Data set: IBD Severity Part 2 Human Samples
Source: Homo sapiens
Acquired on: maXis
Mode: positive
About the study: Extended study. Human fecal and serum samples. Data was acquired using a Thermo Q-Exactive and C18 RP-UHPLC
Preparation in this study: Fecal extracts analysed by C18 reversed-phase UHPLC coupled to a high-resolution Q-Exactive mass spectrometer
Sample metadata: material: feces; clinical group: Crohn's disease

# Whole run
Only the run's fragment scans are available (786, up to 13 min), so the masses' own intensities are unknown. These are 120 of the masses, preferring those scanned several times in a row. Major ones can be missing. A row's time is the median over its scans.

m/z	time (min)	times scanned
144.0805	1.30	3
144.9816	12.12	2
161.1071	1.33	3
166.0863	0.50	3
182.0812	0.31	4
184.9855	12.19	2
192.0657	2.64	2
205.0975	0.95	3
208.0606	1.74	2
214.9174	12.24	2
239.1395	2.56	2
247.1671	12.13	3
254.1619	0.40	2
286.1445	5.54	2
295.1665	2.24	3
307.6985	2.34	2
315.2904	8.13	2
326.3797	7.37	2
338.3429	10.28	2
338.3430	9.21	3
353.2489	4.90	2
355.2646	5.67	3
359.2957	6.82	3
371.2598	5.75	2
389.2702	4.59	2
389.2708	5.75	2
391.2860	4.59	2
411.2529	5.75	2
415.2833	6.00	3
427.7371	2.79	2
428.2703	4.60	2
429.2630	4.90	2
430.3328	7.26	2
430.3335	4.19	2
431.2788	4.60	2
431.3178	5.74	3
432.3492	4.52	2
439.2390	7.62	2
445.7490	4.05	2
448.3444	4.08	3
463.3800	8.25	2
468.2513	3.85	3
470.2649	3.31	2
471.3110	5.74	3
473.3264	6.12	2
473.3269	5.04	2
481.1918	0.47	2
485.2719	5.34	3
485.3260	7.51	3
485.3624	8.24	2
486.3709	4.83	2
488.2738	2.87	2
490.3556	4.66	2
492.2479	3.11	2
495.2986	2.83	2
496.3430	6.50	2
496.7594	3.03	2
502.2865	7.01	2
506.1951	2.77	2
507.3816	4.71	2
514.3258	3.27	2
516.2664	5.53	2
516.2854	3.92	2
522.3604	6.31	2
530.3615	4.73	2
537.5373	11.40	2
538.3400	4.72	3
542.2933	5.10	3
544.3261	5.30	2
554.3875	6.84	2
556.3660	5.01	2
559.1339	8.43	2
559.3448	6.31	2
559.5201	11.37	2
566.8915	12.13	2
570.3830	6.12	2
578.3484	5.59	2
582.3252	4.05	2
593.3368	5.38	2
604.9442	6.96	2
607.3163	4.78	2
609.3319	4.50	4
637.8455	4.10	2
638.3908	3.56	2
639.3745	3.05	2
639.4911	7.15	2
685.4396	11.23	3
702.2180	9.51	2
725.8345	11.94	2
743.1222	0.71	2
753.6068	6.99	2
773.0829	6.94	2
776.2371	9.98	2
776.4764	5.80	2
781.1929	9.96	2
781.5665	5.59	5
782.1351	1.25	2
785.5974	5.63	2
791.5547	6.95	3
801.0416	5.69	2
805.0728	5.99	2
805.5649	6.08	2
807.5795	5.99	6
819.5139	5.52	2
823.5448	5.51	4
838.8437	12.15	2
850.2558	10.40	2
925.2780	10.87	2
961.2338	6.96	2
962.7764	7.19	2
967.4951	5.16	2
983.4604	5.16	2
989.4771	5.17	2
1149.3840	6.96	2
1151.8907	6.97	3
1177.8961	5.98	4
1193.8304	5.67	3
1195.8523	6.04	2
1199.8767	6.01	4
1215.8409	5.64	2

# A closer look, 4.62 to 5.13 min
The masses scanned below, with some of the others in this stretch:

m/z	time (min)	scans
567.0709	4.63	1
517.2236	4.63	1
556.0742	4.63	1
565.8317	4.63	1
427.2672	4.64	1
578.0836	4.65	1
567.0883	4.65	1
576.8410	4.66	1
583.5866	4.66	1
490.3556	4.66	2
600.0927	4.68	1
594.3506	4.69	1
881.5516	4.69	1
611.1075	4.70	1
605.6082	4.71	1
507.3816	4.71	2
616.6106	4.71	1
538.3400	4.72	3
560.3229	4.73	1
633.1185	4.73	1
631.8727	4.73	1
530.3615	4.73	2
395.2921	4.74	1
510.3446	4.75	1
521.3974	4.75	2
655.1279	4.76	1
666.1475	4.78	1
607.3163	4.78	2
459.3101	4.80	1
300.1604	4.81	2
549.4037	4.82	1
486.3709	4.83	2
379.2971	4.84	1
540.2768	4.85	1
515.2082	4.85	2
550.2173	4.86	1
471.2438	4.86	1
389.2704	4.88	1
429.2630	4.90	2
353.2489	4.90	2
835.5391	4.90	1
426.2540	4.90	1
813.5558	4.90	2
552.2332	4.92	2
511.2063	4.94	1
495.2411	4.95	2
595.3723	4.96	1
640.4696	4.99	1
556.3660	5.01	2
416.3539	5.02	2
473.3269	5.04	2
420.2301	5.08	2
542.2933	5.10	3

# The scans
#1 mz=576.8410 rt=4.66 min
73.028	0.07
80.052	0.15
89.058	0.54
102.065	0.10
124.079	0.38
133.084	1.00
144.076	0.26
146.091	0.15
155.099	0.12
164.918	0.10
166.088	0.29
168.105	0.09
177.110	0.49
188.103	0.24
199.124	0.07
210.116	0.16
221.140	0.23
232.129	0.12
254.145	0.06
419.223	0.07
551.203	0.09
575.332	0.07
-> Small ions: 102.065 C3H8N3O+, 89.058 C4H9O2+, 73.028 C3H5O2+. Often a marker: 89.058 (polyethylene glycol unit); isomers are possible. No formula scored well. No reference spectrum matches.

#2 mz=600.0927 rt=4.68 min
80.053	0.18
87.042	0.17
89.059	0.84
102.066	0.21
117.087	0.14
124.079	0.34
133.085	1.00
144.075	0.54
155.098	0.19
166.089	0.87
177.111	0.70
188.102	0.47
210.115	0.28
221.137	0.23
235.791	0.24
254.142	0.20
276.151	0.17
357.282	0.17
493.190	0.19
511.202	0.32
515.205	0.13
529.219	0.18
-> Small ions: 144.075 C5H10N3O2+, 89.059 C4H9O2+. Often a marker: 89.059 (polyethylene glycol unit); isomers are possible. No formula scored well. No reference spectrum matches.

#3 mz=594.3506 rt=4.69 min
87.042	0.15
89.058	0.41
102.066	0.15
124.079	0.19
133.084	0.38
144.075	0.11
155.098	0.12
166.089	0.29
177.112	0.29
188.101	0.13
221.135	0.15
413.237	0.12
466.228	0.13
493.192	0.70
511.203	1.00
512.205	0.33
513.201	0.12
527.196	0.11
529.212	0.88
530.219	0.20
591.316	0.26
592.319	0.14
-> Small ions: 89.058 C4H9O2+, 87.042 C4H7O2+. Often a marker: 89.058 (polyethylene glycol unit); isomers are possible. No formula scored well. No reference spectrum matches.

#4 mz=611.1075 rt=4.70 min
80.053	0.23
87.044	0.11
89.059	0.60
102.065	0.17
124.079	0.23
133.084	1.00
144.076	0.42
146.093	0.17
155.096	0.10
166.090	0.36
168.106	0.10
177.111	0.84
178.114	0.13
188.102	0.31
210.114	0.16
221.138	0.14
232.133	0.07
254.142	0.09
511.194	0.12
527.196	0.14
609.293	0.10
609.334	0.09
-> Small ions: 89.059 C4H9O2+, 87.044 C4H7O2+. Often a marker: 89.059 (polyethylene glycol unit); isomers are possible. No formula scored well. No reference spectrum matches.

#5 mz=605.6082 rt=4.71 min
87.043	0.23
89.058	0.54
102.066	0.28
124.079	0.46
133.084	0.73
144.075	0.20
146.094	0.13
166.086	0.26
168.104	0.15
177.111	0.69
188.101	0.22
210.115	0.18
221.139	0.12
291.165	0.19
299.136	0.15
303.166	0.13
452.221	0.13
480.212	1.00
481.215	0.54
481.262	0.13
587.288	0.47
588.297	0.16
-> Small ions: 89.058 C4H9O2+, 87.043 C4H7O2+. Often a marker: 89.058 (polyethylene glycol unit); isomers are possible. No formula scored well. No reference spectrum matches.

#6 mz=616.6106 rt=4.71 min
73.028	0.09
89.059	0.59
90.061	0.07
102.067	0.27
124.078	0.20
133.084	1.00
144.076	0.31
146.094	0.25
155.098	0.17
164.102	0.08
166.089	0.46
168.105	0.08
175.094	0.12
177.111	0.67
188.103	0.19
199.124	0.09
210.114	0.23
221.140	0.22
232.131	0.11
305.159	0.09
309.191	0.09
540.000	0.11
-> Small ions: 89.059 C4H9O2+, 73.028 C3H5O2+. Often a marker: 89.059 (polyethylene glycol unit); isomers are possible. No formula scored well. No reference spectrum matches.

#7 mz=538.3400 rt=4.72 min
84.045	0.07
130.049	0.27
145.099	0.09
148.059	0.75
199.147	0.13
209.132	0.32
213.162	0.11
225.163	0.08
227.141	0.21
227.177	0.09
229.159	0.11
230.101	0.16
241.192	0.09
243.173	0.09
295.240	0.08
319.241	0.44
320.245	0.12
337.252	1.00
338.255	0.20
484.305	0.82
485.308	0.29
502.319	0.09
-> [M+H]+, C29H47NO8, CC(CCC(=O)NC(CCC(=O)O)C(=O)O)C1CCC2C3C(O)CC4CC(O)CCC4(C)C3CC(O)C12C, Glu-CA [level 2].
Fragment ions:
130.049 C5H8NO3+
145.099 C11H13+
148.059 C5H10NO4+
199.147 C15H19+
209.132 C16H17+
213.162 C16H21+
225.163 C17H21+
227.141 C16H19O+
227.177 C17H23+
230.101 C10H16NO5+
241.192 C18H25+
243.173 C17H23O+
295.240 C22H31+
484.305 C29H42NO5+ loss of 3 H2O

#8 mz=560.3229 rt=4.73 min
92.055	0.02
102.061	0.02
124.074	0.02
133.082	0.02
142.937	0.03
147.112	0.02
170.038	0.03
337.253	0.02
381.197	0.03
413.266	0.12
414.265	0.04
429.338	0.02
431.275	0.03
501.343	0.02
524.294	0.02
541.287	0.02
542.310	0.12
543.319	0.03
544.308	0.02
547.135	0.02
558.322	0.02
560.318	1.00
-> Appears at about the same time as scan 7, and the two masses fit one molecule, C29H47NO8, as [M+H]+ there and [M+Na]+ here. [M+Na]+ of C29H47NO8; probably Glu-CA, CC(CCC(=O)NC(CCC(=O)O)C(=O)O)C1CCC2C3C(O)CC4CC(O)CCC4(C)C3CC(O)C12C or a near isomer.

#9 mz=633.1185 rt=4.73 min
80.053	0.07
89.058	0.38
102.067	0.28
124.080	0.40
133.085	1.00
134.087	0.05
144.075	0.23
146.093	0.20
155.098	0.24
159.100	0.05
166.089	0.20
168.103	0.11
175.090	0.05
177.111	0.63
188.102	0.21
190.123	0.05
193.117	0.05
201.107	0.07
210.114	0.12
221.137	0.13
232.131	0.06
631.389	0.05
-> Small ions: 144.075 C5H10N3O2+, 89.058 C4H9O2+. Often a marker: 89.058 (polyethylene glycol unit); isomers are possible. No formula scored well. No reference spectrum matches.

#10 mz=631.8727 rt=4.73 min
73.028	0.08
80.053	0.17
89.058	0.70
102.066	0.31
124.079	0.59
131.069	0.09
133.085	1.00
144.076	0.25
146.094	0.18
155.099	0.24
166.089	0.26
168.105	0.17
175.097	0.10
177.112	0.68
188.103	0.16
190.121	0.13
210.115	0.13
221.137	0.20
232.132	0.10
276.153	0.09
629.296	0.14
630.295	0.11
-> Small ions: 133.085 C6H13O3+, 89.058 C4H9O2+, 73.028 C3H5O2+. Often a marker: 133.085 (polyethylene glycol unit), 89.058 (polyethylene glycol unit); isomers are possible. No formula scored well. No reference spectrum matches.

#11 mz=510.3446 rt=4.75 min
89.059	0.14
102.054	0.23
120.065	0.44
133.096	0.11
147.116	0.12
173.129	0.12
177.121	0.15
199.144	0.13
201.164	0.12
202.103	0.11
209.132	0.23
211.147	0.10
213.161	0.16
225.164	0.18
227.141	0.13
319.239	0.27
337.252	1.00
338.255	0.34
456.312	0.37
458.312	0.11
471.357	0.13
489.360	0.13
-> Small ions: 147.116 C11H15+, 102.054 C4H8NO2+, 89.059 C4H9O2+. No formula scored well. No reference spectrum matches.

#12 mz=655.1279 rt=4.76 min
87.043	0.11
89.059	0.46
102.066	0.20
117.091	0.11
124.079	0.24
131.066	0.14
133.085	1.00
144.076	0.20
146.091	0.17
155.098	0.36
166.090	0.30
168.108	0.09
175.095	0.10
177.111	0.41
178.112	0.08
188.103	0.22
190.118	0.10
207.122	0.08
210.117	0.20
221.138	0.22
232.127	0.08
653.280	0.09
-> Small ions: 117.091 C6H13O2+, 89.059 C4H9O2+, 87.043 C4H7O2+. Often a marker: 89.059 (polyethylene glycol unit); isomers are possible. No formula scored well. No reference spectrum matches.

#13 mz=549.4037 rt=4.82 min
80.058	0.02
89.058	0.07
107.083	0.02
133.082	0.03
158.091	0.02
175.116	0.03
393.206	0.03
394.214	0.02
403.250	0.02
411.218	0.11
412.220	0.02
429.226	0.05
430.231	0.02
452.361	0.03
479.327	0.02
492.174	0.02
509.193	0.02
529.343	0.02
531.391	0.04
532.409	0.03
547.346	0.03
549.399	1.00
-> Best ion formula, uncertain: C30H53N4O5+. A better scan would help confirm this.

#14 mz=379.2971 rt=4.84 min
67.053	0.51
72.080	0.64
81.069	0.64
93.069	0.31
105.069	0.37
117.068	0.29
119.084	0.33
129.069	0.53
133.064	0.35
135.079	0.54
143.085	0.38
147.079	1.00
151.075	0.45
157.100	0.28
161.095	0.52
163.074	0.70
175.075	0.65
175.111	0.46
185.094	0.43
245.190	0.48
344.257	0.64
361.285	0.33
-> Best ion formula, uncertain: C22H39N2O3+. A better scan would help confirm this. (p = 0.72).
Fragment ions:
67.053 C5H7+
72.080 C4H10N+
81.069 C6H9+
93.069 C7H9+
105.069 C8H9+
117.068 C9H9+
119.084 C9H11+
129.069 C10H9+
133.064 C9H9O+
135.079 C9H11O+
143.085 C11H11+
147.079 C10H11O+
151.075 C9H11O2+
157.100 C12H13+
161.095 C11H13O+
163.074 C10H11O2+
175.075 C11H11O2+
175.111 C12H15O+
185.094 C13H13O+
344.257 C22H34NO2+ loss of H2O + NH3

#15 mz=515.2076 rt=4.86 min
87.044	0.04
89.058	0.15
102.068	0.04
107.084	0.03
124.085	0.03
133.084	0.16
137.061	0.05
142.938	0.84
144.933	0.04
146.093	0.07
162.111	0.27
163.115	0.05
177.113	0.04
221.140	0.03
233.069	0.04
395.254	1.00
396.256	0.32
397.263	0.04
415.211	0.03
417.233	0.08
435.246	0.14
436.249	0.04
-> Precursor loses SO3 to 435.246. Small ions: 89.058 C4H9O2+. No formula scored well. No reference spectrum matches.

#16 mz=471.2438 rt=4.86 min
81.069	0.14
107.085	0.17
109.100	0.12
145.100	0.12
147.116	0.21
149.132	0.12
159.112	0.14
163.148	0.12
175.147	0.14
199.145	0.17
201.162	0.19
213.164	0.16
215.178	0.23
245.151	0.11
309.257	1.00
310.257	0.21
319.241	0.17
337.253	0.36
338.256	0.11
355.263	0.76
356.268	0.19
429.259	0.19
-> Likely formula C24H38O7S ([M+H]+, ion C24H39O7S+). (p = 0.83). Likely class: Steroids and steroid derivatives.
Ranked candidates for C24H38O7S [M+H]+:
13% CC(CCC(=O)O)C1CCC2C3CCC4CC(OS(=O)(=O)O)CCC4(C)C3CC(=O)C12C (in silico)
87% other
Fragment ions:
81.069 C6H9+
107.085 C8H11+
109.100 C8H13+
145.100 C11H13+
147.116 C11H15+
149.132 C11H17+
175.147 C13H19+
199.145 C15H19+
201.162 C15H21+
213.164 C13H25S+
215.178 C16H23+
245.151 C16H21O2+
309.257 C20H37S+ loss of C4H2O7
319.241 C21H35S+ loss of C3H4O7
337.253 C21H37OS+ loss of C3H2O6
355.263 C21H39O2S+ loss of C3O5

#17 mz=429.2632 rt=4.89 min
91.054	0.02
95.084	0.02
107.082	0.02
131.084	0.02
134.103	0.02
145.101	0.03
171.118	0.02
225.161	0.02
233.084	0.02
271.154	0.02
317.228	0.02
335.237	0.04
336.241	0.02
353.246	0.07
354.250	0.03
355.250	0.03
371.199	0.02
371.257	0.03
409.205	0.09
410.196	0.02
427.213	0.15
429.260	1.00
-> Best ion formula, uncertain: C24H38NaO5+.

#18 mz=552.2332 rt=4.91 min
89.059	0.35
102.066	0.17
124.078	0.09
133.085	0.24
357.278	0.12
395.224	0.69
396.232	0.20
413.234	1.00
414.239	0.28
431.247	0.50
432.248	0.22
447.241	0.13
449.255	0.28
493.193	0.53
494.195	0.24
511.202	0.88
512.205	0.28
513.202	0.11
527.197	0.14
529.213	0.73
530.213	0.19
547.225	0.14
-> Small ions: 89.059 C4H9O2+. Often a marker: 89.059 (polyethylene glycol unit); isomers are possible. No formula scored well. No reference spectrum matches.

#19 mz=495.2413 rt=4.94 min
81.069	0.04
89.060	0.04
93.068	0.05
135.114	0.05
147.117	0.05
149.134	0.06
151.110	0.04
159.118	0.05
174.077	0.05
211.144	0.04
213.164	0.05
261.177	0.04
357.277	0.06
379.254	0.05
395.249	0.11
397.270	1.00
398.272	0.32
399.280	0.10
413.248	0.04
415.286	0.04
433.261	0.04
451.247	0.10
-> Best ion formula, uncertain: C24H40NaO7S+. (p = 0.80).
Fragment ions:
81.069 C6H9+
147.117 C11H15+
151.110 C10H15O+
159.118 C9H19S+
213.164 C13H25S+
397.270 C24H38NaO3+ loss of H2O4S
451.247 C23H40NaO5S+ loss of CO2

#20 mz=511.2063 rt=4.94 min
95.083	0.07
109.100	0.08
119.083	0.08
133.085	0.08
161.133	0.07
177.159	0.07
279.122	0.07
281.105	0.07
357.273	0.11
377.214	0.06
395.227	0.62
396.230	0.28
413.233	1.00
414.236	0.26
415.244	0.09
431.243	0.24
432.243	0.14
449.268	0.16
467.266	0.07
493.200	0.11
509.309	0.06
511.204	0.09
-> Precursor loses SO3 to 431.243. Small ions: 133.085 C6H13O3+, 109.100 C8H13+. No formula scored well. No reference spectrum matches.

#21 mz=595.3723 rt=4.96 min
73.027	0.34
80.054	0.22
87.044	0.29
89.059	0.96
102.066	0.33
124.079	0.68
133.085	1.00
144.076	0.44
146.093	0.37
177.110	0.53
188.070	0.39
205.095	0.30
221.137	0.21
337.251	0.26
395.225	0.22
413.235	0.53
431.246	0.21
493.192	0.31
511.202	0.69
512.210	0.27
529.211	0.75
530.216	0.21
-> Small ions: 89.059 C4H9O2+, 87.044 C4H7O2+, 73.027 C3H5O2+. Often a marker: 89.059 (polyethylene glycol unit); isomers are possible. No formula scored well. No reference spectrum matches.

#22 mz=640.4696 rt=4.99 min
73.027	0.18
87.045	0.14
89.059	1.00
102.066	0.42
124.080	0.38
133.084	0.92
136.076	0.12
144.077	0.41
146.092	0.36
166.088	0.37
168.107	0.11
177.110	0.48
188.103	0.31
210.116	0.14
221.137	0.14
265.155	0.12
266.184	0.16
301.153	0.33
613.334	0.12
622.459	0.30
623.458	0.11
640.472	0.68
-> Small ions: 89.059 C4H9O2+, 73.027 C3H5O2+. Often a marker: 89.059 (polyethylene glycol unit); isomers are possible. No formula scored well. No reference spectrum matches.

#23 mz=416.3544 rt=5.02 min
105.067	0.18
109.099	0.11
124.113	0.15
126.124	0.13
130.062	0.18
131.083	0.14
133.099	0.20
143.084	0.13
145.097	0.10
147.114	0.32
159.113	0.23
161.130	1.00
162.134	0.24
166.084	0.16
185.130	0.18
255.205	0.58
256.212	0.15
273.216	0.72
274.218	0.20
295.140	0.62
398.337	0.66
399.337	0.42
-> Best ion formula, uncertain: C27H46NO2+. A better scan would help confirm this. Much of the strong signal is not assigned to this ion.

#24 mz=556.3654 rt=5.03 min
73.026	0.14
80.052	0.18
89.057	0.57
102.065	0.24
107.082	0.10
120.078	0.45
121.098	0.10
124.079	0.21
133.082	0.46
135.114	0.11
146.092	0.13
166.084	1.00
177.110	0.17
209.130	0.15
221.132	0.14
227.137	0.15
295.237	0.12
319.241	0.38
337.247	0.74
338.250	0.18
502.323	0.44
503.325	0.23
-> Ion formula C33H50NO6+; adduct and structure open. A better scan would help confirm this.

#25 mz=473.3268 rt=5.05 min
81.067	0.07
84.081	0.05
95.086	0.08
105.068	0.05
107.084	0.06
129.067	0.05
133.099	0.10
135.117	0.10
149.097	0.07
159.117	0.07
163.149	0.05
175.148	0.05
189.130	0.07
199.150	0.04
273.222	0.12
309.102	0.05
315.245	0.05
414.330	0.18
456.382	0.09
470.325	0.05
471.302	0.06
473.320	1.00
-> Small ions: 135.117 C10H15+, 107.084 C8H11+, 105.068 C8H9+, 95.086 C7H11+, 84.081 C5H10N+. Often a marker: 84.081 (lysine or pipecolate immonium); isomers are possible. No formula scored well. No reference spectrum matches.

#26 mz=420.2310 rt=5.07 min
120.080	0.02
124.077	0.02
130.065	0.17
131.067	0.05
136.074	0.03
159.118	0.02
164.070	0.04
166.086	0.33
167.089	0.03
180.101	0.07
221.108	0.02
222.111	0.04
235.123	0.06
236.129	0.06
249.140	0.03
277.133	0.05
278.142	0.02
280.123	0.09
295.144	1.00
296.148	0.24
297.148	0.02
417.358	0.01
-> Best ion formula, uncertain: C25H30N3O3+. (p = 0.61).
Fragment ions:
130.065 C9H8N+
166.086 C9H12NO2+
180.101 C10H14NO2+
277.133 C18H17N2O+ loss of C7H13NO2
295.144 C23H19+

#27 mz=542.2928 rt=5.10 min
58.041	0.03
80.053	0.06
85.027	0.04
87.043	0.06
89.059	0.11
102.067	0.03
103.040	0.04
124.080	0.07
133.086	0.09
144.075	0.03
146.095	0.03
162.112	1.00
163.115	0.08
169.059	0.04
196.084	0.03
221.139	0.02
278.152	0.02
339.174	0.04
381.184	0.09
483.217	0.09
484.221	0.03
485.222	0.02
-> Small ions: 89.059 C4H9O2+, 87.043 C4H7O2+. No formula scored well. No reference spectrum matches.

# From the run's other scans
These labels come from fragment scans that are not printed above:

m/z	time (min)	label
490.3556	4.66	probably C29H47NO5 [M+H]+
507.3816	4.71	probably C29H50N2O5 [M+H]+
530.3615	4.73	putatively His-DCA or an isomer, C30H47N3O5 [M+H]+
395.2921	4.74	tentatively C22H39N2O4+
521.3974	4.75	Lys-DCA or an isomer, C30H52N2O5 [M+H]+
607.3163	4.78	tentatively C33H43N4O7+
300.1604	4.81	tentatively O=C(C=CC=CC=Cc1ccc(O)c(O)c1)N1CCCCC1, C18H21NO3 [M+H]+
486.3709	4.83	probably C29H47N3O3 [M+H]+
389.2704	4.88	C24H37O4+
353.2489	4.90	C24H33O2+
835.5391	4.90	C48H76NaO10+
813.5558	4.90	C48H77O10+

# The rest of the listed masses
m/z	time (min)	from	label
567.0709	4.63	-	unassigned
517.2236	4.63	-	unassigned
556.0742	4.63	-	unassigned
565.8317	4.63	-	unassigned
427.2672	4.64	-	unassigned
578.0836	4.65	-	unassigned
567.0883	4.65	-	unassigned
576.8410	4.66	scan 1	unassigned
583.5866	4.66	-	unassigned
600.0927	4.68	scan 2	unassigned
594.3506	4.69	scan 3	unassigned
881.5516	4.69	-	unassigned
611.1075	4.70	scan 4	unassigned
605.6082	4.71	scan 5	unassigned
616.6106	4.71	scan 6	unassigned
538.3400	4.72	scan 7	putatively Glu-CA, C29H47NO8 [M+H]+
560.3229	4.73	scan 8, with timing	probably [M+Na]+ of the molecule that gives 538.3400 (putatively Glu-CA)
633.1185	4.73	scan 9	unassigned
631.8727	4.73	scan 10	unassigned
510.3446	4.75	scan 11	unassigned
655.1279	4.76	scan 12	unassigned
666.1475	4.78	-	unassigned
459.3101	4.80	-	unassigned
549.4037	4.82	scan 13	tentatively C30H53N4O5+
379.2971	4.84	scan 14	tentatively C22H39N2O3+
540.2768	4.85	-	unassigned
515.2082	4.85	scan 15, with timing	probably [M+2Na-H]+ of the molecule that gives 471.2438 (C24H38O7S)
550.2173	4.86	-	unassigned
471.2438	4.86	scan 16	probably C24H38O7S [M+H]+
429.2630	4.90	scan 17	tentatively C24H38NaO5+
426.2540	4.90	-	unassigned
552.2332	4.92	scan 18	unassigned
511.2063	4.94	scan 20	unassigned
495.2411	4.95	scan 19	tentatively C24H40NaO7S+
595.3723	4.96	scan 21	unassigned
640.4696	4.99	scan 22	unassigned
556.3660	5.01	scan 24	probably C33H50NO6+
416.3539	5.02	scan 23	tentatively C27H46NO2+ (the spectrum may be mixed)
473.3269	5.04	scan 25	unassigned
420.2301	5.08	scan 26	tentatively C25H30N3O3+
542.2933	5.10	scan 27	unassigned

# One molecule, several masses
- At 4.72 min, 2 masses probably come from one molecule, putatively Glu-CA (C29H47NO8): 538.3400 [M+H]+ and 560.3229 [M+Na]+.
- At 4.86 min, 2 masses probably come from one molecule, C24H38O7S: 471.2438 [M+H]+ and 515.2082 [M+2Na-H]+.